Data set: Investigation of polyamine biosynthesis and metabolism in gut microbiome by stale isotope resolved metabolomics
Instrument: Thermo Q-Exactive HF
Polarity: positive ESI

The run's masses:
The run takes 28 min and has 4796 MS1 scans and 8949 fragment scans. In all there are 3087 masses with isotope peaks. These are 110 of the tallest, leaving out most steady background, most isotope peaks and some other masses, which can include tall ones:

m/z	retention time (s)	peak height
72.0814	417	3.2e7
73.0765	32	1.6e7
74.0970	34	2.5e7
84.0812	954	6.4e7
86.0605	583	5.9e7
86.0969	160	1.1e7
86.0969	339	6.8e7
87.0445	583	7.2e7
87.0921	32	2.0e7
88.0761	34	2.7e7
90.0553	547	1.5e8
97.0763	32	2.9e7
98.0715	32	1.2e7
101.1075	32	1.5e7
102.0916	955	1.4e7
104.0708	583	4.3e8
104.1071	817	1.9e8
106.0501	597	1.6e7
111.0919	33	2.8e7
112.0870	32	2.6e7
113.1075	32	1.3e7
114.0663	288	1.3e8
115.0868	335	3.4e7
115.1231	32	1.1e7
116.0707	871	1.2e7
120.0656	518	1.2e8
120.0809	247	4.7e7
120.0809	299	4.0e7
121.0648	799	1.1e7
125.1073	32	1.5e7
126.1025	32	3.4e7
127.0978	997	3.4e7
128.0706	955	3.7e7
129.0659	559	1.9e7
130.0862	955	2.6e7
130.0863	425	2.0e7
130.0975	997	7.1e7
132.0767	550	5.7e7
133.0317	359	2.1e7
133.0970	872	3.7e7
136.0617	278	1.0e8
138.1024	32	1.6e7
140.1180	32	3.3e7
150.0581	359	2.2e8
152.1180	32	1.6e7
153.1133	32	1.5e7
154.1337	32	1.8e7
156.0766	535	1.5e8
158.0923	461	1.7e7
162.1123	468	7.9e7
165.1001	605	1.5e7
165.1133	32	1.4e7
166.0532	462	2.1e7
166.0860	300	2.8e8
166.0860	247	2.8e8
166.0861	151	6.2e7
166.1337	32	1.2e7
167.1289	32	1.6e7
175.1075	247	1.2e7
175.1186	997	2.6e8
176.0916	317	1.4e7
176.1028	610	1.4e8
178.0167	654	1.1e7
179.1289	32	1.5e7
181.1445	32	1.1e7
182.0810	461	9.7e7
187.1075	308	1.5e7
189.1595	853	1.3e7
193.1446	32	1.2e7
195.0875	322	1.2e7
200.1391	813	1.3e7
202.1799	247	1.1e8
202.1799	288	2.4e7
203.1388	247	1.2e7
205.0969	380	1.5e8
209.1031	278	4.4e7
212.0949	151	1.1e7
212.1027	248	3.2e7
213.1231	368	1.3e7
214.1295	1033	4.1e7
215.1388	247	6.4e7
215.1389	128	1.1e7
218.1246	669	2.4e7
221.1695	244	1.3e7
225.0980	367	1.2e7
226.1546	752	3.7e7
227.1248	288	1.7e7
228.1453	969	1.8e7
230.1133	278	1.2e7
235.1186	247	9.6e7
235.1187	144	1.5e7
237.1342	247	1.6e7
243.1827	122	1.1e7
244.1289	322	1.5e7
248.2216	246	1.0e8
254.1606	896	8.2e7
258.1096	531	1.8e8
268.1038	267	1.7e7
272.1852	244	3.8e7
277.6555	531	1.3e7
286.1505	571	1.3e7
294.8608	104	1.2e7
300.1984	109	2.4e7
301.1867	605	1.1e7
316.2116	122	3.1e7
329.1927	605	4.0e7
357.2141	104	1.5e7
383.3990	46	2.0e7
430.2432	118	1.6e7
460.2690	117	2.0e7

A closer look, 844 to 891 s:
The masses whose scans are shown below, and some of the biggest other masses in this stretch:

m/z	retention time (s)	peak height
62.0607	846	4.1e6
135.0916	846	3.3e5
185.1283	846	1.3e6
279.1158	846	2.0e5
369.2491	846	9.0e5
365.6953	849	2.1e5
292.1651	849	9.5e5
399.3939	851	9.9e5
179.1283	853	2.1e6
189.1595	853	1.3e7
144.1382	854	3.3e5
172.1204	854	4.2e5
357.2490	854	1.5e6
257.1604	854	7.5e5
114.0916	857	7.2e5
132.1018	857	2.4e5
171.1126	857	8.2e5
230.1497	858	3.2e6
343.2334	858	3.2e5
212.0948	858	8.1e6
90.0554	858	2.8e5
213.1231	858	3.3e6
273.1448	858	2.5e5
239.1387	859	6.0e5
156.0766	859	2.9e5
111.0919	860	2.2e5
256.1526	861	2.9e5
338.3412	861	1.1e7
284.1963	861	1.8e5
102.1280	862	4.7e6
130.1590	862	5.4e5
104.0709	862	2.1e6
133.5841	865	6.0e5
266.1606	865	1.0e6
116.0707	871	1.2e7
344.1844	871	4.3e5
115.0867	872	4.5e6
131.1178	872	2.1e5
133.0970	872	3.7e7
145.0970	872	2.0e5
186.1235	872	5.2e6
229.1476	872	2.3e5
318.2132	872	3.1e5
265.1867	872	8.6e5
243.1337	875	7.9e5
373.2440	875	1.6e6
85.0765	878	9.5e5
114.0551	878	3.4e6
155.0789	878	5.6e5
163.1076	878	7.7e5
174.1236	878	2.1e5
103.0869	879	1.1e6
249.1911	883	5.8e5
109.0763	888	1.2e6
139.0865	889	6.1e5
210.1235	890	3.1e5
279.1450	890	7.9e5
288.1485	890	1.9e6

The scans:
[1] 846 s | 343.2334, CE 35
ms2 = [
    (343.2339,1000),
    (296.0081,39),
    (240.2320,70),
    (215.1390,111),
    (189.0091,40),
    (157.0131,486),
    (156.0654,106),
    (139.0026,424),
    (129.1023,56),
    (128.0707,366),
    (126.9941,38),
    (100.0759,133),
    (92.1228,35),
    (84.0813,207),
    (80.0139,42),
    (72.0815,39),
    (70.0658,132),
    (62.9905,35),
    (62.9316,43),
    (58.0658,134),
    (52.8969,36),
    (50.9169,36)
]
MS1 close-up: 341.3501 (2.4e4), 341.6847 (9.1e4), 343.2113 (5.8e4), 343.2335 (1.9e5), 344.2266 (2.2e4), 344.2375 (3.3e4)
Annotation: Ion formula probably C16H31N4O4+. The call may need more than this one scan.
Peaks:
- 343.2339 C16H31N4O4+ precursor
- 240.2320 C15H30NO+
- 215.1390 C10H19N2O3+
- 157.0131 C4H3N3O4+•
- 156.0654 C7H10NO3+
- 129.1023 C6H13N2O+
- 128.0707 C6H10NO2+
- 100.0759 C5H10NO+
- 84.0813 C5H10N+
- 80.0139 C4H2NO+
- 72.0815 C4H10N+
- 70.0658 C4H8N+
- 58.0658 C3H8N+
Possible structures for C16H30N4O4 [M+H]+ (probability):
- Lys-Val-Pro, CC(C)C(NC(=O)C(N)CCCCN)C(=O)N1CCCC1C(=O)O: 0.42
- other: 0.58

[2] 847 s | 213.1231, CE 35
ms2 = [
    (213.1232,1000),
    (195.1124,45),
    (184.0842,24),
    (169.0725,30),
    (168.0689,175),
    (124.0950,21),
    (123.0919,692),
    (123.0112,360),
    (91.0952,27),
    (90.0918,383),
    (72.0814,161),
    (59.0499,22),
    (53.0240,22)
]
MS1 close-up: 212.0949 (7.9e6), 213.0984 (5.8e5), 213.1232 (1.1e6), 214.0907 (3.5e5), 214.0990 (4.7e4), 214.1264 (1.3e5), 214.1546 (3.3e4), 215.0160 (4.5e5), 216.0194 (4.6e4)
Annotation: Ion formula probably C10H17N2O3+.
Peaks:
- 213.1232 C10H17N2O3+ precursor
- 195.1124 C10H15N2O2+ loss of H2O
- 123.0919 C7H11N2+ loss of C3H6O3
- 90.0918 C4H12NO+
- 72.0814 C4H10N+

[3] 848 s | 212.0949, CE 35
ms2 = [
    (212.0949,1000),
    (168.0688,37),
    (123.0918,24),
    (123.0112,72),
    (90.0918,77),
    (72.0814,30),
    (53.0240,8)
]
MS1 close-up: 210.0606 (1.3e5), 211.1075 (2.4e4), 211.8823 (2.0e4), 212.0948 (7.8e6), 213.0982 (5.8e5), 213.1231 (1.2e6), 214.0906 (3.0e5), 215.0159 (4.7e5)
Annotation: The ion is C7H18NO4S+. Class: Organic sulfonic acids and derivatives.
Peaks:
- 212.0949 C7H18NO4S+ precursor
- 168.0688 C5H14NO3S+ loss of C2H4O
- 123.0112 C3H7O3S+ loss of C4H11NO
- 90.0918 C4H12NO+
- 72.0814 C4H10N+

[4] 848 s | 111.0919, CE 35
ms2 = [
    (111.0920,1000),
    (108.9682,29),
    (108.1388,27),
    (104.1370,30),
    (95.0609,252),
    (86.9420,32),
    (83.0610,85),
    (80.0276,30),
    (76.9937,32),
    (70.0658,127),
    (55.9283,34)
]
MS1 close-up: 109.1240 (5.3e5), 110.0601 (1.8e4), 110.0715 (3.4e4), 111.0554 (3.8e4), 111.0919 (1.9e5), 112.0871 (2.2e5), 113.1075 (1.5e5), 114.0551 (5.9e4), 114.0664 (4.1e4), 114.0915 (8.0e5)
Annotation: Ion formula probably C6H11N2+. This ion alone may not settle the call.
Peaks:
- 111.0920 C6H11N2+ precursor
- 95.0609 C5H7N2+ loss of CH4
- 83.0610 C4H7N2+ loss of C2H4
- 70.0658 C4H8N+ loss of C2H3N

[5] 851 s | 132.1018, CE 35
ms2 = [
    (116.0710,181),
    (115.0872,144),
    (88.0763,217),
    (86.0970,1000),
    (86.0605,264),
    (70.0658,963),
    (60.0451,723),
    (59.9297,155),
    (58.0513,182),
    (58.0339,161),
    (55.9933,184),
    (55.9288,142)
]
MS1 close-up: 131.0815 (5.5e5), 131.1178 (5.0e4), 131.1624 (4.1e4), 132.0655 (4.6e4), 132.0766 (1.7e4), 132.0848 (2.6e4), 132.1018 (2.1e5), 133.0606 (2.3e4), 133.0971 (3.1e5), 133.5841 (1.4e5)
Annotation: Ion C6H14NO2+, likely [M+H]+ of C6H13NO2; structure open.
Peaks:
- 116.0710 C5H10NO2+ loss of CH4
- 88.0763 C4H10NO+ loss of C2H4O
- 86.0970 C5H12N+ loss of CH2O2
- 86.0605 C4H8NO+ loss of C2H6O
- 70.0658 C4H8N+ loss of C2H6O2
- 60.0451 C2H6NO+ loss of C4H8O
Possible structures for C6H13NO2 [M+H]+ (probability):
- Isoleucine, CCC(C)C(N)C(=O)O: 0.07
- N-Methylvaline, CNC(C(=O)O)C(C)C: 0.05
- 4-(2-Hydroxyethyl)morpholine, OCCN1CCOCC1: 0.05
- other: 0.83

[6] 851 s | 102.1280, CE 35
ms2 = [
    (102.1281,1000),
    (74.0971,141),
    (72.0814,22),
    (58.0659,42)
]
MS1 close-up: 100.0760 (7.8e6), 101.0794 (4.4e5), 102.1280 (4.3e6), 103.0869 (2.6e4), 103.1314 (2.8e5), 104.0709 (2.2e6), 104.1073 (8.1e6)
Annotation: [M+H]+ of C6H15N; best candidate, uncertain: Triethylamine, CCN(CC)CC. Class: Organonitrogen compounds.
Peaks:
- 102.1281 C6H16N+ precursor
- 74.0971 C4H12N+ loss of C2H4
- 72.0814 C4H10N+ loss of C2H6
- 58.0659 C3H8N+ loss of C3H8
Possible structures for C6H15N [M+H]+ (probability):
- Triethylamine, CCN(CC)CC: 0.55
- other: 0.45

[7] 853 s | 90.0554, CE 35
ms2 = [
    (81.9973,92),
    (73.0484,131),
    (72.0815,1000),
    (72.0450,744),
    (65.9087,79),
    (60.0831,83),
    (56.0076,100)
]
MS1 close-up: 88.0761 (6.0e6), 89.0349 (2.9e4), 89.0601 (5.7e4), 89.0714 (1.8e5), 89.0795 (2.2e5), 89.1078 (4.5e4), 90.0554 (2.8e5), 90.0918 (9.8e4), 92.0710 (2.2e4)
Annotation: The ion is C3H8NO2+.

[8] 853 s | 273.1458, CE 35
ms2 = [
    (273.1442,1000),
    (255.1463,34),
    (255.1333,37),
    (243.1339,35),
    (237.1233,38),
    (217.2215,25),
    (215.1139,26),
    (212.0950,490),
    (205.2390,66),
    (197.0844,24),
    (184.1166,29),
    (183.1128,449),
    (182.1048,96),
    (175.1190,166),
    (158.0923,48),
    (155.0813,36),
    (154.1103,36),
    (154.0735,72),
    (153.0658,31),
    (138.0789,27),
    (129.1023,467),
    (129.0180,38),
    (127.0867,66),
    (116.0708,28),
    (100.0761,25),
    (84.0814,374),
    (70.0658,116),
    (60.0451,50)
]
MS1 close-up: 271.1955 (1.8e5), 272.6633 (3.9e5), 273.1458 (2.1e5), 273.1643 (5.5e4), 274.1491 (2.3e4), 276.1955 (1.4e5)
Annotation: Low-mass fragments fit 129.1023 C6H13N2O+, 127.0867 C6H11N2O+, 116.0708 C5H10NO2+, 100.0761 C5H10NO+, 84.0814 C5H10N+, 70.0658 C4H8N+, 60.0451 C2H6NO+. The spectrum may be mixed.

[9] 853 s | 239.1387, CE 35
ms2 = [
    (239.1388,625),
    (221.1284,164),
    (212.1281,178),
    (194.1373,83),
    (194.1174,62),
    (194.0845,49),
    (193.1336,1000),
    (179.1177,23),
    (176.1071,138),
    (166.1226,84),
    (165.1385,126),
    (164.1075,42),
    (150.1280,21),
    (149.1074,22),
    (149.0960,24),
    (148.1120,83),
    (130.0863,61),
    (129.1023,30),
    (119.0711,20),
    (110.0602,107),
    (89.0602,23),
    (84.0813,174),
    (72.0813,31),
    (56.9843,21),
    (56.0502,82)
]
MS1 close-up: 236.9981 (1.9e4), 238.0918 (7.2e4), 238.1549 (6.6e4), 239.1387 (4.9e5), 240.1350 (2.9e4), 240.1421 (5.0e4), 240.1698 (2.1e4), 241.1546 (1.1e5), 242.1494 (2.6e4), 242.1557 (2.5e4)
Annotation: The ion is C12H19N2O3+. Class: Carboxylic acids and derivatives.
Peaks:
- 239.1388 C12H19N2O3+ precursor
- 221.1284 C12H17N2O2+ loss of H2O
- 212.1281 C11H18NO3+ loss of HCN
- 194.1174 C11H16NO2+ loss of CH3NO
- 193.1336 C11H17N2O+ loss of CH2O2
- 176.1071 C11H14NO+ loss of CH5NO2
- 166.1226 C10H16NO+ loss of C2H3NO2
- 165.1385 C10H17N2+ loss of C2H2O3
- 164.1075 C10H14NO+ loss of C2H5NO2
- 148.1120 C10H14N+ loss of C2H5NO3
- 130.0863 C6H12NO2+
- 110.0602 C6H8NO+
- 84.0813 C5H10N+
- 56.0502 C3H6N+

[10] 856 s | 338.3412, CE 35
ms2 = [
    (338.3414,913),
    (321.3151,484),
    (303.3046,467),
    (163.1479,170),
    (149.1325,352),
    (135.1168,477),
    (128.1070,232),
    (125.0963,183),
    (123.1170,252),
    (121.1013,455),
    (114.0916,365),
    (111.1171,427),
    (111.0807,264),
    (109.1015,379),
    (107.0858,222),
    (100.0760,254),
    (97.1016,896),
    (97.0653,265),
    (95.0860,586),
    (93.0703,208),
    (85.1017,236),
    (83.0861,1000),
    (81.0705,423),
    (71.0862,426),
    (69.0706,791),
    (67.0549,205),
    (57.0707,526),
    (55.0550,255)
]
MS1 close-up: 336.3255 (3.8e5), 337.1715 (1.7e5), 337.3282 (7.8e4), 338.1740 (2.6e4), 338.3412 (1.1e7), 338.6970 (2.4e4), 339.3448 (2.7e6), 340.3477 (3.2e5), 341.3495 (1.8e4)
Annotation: The ion is C22H44NO+. Class: Fatty Acyls.
Peaks:
- 338.3414 C22H44NO+ precursor
- 321.3151 C22H41O+ loss of NH3
- 303.3046 C22H39+ loss of H2O + NH3
- 163.1479 C12H19+
- 149.1325 C11H17+
- 135.1168 C10H15+
- 128.1070 C7H14NO+
- 125.0963 C8H13O+
- 123.1170 C9H15+
- 121.1013 C9H13+
- 114.0916 C6H12NO+
- 111.1171 C8H15+
- 111.0807 C7H11O+
- 109.1015 C8H13+
- 107.0858 C8H11+
- 100.0760 C5H10NO+
- 97.1016 C7H13+
- 97.0653 C6H9O+
- 95.0860 C7H11+
- 93.0703 C7H9+
- 85.1017 C6H13+
- 83.0861 C6H11+
- 81.0705 C6H9+
- 71.0862 C5H11+
- 69.0706 C5H9+
- 67.0549 C5H7+
- 57.0707 C4H9+
- 55.0550 C4H7+

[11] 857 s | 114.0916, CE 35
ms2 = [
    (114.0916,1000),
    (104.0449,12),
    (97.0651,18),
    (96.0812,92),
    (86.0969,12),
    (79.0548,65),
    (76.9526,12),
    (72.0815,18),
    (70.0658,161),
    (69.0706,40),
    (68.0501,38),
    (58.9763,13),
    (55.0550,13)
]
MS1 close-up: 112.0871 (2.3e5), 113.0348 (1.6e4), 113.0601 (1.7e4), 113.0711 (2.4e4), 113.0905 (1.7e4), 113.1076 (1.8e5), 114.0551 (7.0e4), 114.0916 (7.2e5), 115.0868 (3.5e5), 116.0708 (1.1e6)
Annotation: The ion is C6H12NO+.
Peaks:
- 114.0916 C6H12NO+ precursor
- 97.0651 C6H9O+ loss of NH3
- 96.0812 C6H10N+ loss of H2O
- 86.0969 C5H12N+ loss of CO
- 79.0548 C6H7+ loss of H2O + NH3
- 72.0815 C4H10N+ loss of C2H2O
- 70.0658 C4H8N+ loss of C2H4O
- 69.0706 C5H9+ loss of CH3NO
- 68.0501 C4H6N+ loss of C2H6O
- 55.0550 C4H7+ loss of C2H5NO

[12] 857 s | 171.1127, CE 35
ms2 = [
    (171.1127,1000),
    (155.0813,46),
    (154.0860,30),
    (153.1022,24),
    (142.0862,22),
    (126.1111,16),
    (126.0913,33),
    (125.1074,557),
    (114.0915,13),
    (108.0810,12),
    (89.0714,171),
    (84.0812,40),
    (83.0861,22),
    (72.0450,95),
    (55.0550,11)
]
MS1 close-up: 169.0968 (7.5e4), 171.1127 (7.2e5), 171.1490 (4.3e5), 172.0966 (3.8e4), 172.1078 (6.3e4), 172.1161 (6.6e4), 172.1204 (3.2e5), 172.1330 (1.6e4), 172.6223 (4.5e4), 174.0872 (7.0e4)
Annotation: The ion is C8H15N2O2+.
Peaks:
- 171.1127 C8H15N2O2+ precursor
- 155.0813 C7H11N2O2+ loss of CH4
- 154.0860 C8H12NO2+ loss of NH3
- 153.1022 C8H13N2O+ loss of H2O
- 126.0913 C7H12NO+ loss of CH3NO
- 125.1074 C7H13N2+ loss of CH2O2
- 89.0714 C3H9N2O+ loss of C5H6O
- 84.0812 C5H10N+ loss of C3H5NO2
- 72.0450 C3H6NO+ loss of C5H9NO

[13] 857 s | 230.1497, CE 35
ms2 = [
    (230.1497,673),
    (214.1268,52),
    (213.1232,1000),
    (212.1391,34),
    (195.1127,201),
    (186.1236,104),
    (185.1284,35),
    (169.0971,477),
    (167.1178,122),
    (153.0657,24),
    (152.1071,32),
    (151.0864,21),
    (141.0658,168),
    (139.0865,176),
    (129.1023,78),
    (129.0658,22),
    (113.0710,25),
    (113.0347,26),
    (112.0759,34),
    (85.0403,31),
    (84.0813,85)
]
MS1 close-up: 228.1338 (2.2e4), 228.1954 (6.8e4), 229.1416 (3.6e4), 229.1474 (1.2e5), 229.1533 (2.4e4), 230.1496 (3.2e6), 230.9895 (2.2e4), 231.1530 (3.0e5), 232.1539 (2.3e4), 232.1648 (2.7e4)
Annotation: Ion C10H20N3O3+, likely [M+H]+ of C10H19N3O3; structure open.
Peaks:
- 230.1497 C10H20N3O3+ precursor
- 213.1232 C10H17N2O3+ loss of NH3
- 195.1127 C10H15N2O2+ loss of H2O + NH3
- 186.1236 C8H16N3O2+ loss of C2H4O
- 169.0971 C8H13N2O2+ loss of C2H7NO
- 167.1178 C9H15N2O+ loss of CH5NO2
- 141.0658 C6H9N2O2+ loss of C4H11NO
- 139.0865 C7H11N2O+ loss of C3H9NO2
- 129.1023 C6H13N2O+
- 84.0813 C5H10N+
Possible structures for C10H19N3O3 [M+H]+ (probability):
- CC(O)C1NC(=O)C(CCCCN)NC1=O (in silico): 0.15
- other: 0.85

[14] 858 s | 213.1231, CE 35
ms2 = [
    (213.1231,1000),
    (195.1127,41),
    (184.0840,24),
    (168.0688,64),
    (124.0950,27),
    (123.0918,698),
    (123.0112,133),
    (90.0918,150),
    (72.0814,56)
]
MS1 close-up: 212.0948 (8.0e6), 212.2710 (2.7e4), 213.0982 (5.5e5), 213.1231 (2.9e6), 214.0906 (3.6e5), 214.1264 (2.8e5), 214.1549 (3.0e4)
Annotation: Comes out with scan 13, and the two masses fit one molecule, C10H19N3O3, as [M+H]+ there and [M+H-NH3]+ here. So this ion is probably C10H17N2O3+.
Peaks:
- 213.1231 C10H17N2O3+ precursor
- 195.1127 C10H15N2O2+ loss of H2O
- 123.0918 C7H11N2+ loss of C3H6O3
- 90.0918 C4H12NO+
- 72.0814 C4H10N+

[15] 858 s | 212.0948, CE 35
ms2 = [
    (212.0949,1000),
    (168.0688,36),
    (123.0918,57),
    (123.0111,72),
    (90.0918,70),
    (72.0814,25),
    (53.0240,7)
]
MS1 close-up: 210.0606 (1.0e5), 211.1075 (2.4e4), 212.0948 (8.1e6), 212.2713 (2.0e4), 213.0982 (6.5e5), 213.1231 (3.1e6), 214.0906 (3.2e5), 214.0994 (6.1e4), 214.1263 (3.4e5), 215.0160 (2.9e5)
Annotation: The ion is C7H18NO4S+. Class: Organic sulfonic acids and derivatives.
Peaks:
- 212.0949 C7H18NO4S+ precursor
- 168.0688 C5H14NO3S+ loss of C2H4O
- 123.0111 C3H7O3S+ loss of C4H11NO
- 90.0918 C4H12NO+
- 72.0814 C4H10N+

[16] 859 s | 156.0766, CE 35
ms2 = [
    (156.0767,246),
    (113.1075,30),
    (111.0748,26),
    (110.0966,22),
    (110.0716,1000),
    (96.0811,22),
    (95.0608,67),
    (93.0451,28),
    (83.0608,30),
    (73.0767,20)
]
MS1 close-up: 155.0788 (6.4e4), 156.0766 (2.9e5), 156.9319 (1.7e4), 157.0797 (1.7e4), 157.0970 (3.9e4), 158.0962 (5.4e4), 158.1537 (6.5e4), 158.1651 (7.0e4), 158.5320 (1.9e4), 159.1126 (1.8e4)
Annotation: histidine, NC(Cc1c[nH]cn1)C(=O)O; C6H9N3O2, [M+H]+. No standard was run. Class: Carboxylic acids and derivatives.
Peaks:
- 156.0767 C6H10N3O2+ precursor
- 110.0716 C5H8N3+ histidine immonium
- 95.0608 C5H7N2+ loss of CH3NO2
Possible structures for C6H9N3O2 [M+H]+ (probability):
- histidine, NC(Cc1c[nH]cn1)C(=O)O: 0.90
- other: 0.10

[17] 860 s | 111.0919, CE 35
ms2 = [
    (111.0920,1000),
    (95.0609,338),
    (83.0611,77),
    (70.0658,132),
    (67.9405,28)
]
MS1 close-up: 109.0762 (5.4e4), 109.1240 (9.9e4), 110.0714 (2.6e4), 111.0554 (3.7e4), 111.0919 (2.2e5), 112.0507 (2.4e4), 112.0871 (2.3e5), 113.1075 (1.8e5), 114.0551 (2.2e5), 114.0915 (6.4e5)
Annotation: The ion is C6H11N2+.
Peaks:
- 111.0920 C6H11N2+ precursor
- 95.0609 C5H7N2+ loss of CH4
- 83.0611 C4H7N2+ loss of C2H4
- 70.0658 C4H8N+ loss of C2H3N

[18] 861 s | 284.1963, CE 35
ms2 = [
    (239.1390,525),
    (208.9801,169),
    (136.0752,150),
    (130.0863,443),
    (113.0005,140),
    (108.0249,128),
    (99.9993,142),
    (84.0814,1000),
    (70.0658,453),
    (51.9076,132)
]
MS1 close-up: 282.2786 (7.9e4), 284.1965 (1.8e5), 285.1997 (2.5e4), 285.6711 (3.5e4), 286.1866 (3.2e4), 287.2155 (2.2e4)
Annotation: Candidate ion formulas, none certain: C14H26N3O3+, score 0.66. If right, neutral C14H25N3O3, [M+H]+. Under C14H26N3O3+: peaks explained: 239.1390 C12H19N2O3+, 136.0752 C8H10NO+, 130.0863 C6H12NO2+, 84.0814 C5H10N+, 70.0658 C4H8N+. Losses from the precursor: C2H7N to 239.1390.

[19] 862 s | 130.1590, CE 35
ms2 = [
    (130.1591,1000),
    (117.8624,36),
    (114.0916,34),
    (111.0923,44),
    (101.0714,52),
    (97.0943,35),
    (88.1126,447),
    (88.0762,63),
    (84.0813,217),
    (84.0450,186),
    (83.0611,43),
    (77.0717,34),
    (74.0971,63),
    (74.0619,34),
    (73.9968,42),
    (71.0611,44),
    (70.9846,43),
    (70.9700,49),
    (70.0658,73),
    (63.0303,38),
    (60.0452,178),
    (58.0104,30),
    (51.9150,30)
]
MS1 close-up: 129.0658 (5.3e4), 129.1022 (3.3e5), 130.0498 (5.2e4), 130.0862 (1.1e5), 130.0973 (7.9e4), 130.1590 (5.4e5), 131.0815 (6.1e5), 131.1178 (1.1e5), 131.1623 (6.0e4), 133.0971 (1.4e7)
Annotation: The ion is C8H20N+.

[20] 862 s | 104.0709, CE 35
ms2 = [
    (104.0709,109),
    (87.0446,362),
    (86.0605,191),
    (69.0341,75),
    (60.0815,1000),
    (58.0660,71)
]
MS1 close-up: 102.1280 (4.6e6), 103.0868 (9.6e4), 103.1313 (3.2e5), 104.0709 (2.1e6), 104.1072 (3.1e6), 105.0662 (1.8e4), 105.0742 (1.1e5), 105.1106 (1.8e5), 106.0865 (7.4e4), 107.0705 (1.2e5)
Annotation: Ion C4H10NO2+, likely [M+H]+ of C4H9NO2; structure open. The spectrum may be mixed.
Peaks:
- 104.0709 C4H10NO2+ precursor
- 87.0446 C4H7O2+ loss of NH3
- 86.0605 C4H8NO+ loss of H2O
- 69.0341 C4H5O+ loss of H2O + NH3
- 60.0815 C3H10N+ loss of CO2
- 58.0660 C3H8N+ loss of CH2O2
Possible structures for C4H9NO2 [M+H]+ (probability):
- gamma-Aminobutyric acid, NCCCC(=O)O: 0.29
- 3-Aminobutanoic acid, CC(N)CC(=O)O: 0.04
- other: 0.67

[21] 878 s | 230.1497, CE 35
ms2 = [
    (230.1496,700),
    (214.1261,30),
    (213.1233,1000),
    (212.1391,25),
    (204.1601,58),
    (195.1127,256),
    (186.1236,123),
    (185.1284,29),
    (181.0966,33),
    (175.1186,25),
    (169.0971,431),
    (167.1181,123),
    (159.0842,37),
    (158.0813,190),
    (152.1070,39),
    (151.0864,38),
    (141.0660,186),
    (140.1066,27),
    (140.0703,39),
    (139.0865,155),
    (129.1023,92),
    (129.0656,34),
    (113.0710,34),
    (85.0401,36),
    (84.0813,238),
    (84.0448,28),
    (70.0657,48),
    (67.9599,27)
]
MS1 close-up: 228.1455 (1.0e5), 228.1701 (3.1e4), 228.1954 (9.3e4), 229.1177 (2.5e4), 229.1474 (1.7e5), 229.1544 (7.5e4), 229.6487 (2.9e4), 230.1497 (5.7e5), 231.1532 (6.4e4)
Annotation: Ion formula probably C10H20N3O3+.
Peaks:
- 230.1496 C10H20N3O3+ precursor
- 213.1233 C10H17N2O3+ loss of NH3
- 195.1127 C10H15N2O2+ loss of H2O + NH3
- 186.1236 C8H16N3O2+ loss of C2H4O
- 169.0971 C8H13N2O2+ loss of C2H7NO
- 167.1181 C9H15N2O+ loss of CH5NO2
- 158.0813 C7H12NO3+ loss of C3H8N2
- 141.0660 C6H9N2O2+ loss of C4H11NO
- 139.0865 C7H11N2O+ loss of C3H9NO2
- 129.1023 C6H13N2O+
- 84.0813 C5H10N+
- 70.0657 C4H8N+

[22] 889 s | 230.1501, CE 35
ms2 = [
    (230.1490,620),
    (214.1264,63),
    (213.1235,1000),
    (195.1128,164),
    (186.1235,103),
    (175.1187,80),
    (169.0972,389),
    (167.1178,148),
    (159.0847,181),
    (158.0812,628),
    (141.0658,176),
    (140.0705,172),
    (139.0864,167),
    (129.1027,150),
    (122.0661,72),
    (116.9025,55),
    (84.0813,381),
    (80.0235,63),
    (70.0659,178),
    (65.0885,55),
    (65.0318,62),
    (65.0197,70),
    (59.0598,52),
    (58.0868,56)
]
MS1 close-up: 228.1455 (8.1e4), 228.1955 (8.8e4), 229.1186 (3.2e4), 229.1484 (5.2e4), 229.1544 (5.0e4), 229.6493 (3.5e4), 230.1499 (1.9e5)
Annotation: Ion formula probably C10H20N3O3+.
Peaks:
- 230.1490 C10H20N3O3+ precursor
- 213.1235 C10H17N2O3+ loss of NH3
- 195.1128 C10H15N2O2+ loss of H2O + NH3
- 186.1235 C8H16N3O2+ loss of C2H4O
- 169.0972 C8H13N2O2+ loss of C2H7NO
- 167.1178 C9H15N2O+ loss of CH5NO2
- 158.0812 C7H12NO3+ loss of C3H8N2
- 141.0658 C6H9N2O2+ loss of C4H11NO
- 140.0705 C7H10NO2+ loss of C3H10N2O
- 139.0864 C7H11N2O+ loss of C3H9NO2
- 129.1027 C6H13N2O+
- 84.0813 C5H10N+
- 80.0235 C3H2N3+
- 70.0659 C4H8N+
- 59.0598 C2H7N2+

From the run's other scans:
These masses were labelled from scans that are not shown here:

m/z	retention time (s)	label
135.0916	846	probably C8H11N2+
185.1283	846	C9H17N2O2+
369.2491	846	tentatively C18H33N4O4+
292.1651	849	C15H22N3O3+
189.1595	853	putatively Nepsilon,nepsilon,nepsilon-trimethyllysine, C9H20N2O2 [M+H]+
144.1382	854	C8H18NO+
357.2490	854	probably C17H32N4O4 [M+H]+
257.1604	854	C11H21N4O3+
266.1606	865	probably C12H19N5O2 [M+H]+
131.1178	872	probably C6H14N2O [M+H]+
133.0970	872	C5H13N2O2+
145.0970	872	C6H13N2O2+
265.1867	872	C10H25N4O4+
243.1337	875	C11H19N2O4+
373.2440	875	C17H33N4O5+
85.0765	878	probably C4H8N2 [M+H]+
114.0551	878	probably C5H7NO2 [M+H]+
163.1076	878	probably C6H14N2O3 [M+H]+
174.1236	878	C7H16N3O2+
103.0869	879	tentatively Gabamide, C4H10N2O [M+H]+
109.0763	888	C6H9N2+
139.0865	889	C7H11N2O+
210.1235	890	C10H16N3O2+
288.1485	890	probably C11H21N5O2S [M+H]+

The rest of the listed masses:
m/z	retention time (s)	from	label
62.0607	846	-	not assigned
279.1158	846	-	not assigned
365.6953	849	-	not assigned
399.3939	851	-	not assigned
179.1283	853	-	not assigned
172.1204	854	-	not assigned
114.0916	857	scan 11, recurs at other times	C6H12NO+ (perhaps background, or a peak's tail)
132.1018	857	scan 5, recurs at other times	probably C6H13NO2 [M+H]+ (perhaps background, or a peak's tail)
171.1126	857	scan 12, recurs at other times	C8H15N2O2+ (perhaps background, or a peak's tail)
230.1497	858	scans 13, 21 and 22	probably C10H19N3O3 [M+H]+
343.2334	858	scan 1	tentatively C16H31N4O4+
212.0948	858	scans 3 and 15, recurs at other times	C7H18NO4S+ (perhaps background, or a peak's tail)
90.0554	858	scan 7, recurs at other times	probably C3H8NO2+ (perhaps background, or a peak's tail)
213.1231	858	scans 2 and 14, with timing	probably [M+H-NH3]+ of the molecule that gives 230.1497 (C10H19N3O3)
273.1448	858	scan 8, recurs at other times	not assigned (perhaps background, or a peak's tail)
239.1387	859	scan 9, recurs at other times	C12H19N2O3+ (perhaps background, or a peak's tail)
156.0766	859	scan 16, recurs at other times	histidine, C6H9N3O2 [M+H]+ (perhaps background, or a peak's tail)
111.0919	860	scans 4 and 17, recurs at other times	tentatively C6H11N2+ (perhaps background, or a peak's tail)
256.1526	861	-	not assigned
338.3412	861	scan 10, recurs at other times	C22H44NO+ (perhaps background, or a peak's tail)
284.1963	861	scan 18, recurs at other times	not assigned (perhaps background, or a peak's tail)
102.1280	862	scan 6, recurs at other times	tentatively Triethylamine, C6H15N [M+H]+, usually a lab contaminant (perhaps background, or a peak's tail)
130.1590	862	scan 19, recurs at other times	probably C8H20N+ (perhaps background, or a peak's tail)
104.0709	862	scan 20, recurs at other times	probably C4H9NO2 [M+H]+ (the spectrum may be mixed) (perhaps background, or a peak's tail)
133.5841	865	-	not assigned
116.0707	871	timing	probably [M+H-NH3]+ of the molecule that gives 133.0970 (C5H12N2O2)
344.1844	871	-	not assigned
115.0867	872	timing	probably [M+H-H2O]+ of the molecule that gives 133.0970 (C5H12N2O2)
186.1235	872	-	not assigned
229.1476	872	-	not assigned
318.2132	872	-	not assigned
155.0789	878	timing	probably [M+Na]+ of the molecule that gives 133.0970 (C5H12N2O2)
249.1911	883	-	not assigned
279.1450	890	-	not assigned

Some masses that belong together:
- At 858 s, 2 masses probably come from one molecule, C10H19N3O3: 230.1497 [M+H]+ and 213.1231 [M+H-NH3]+.
- At 872 s, 4 masses probably come from one molecule, C5H12N2O2: 133.0970 [M+H]+, 155.0789 [M+Na]+, 115.0867 [M+H-H2O]+ and 116.0707 [M+H-NH3]+.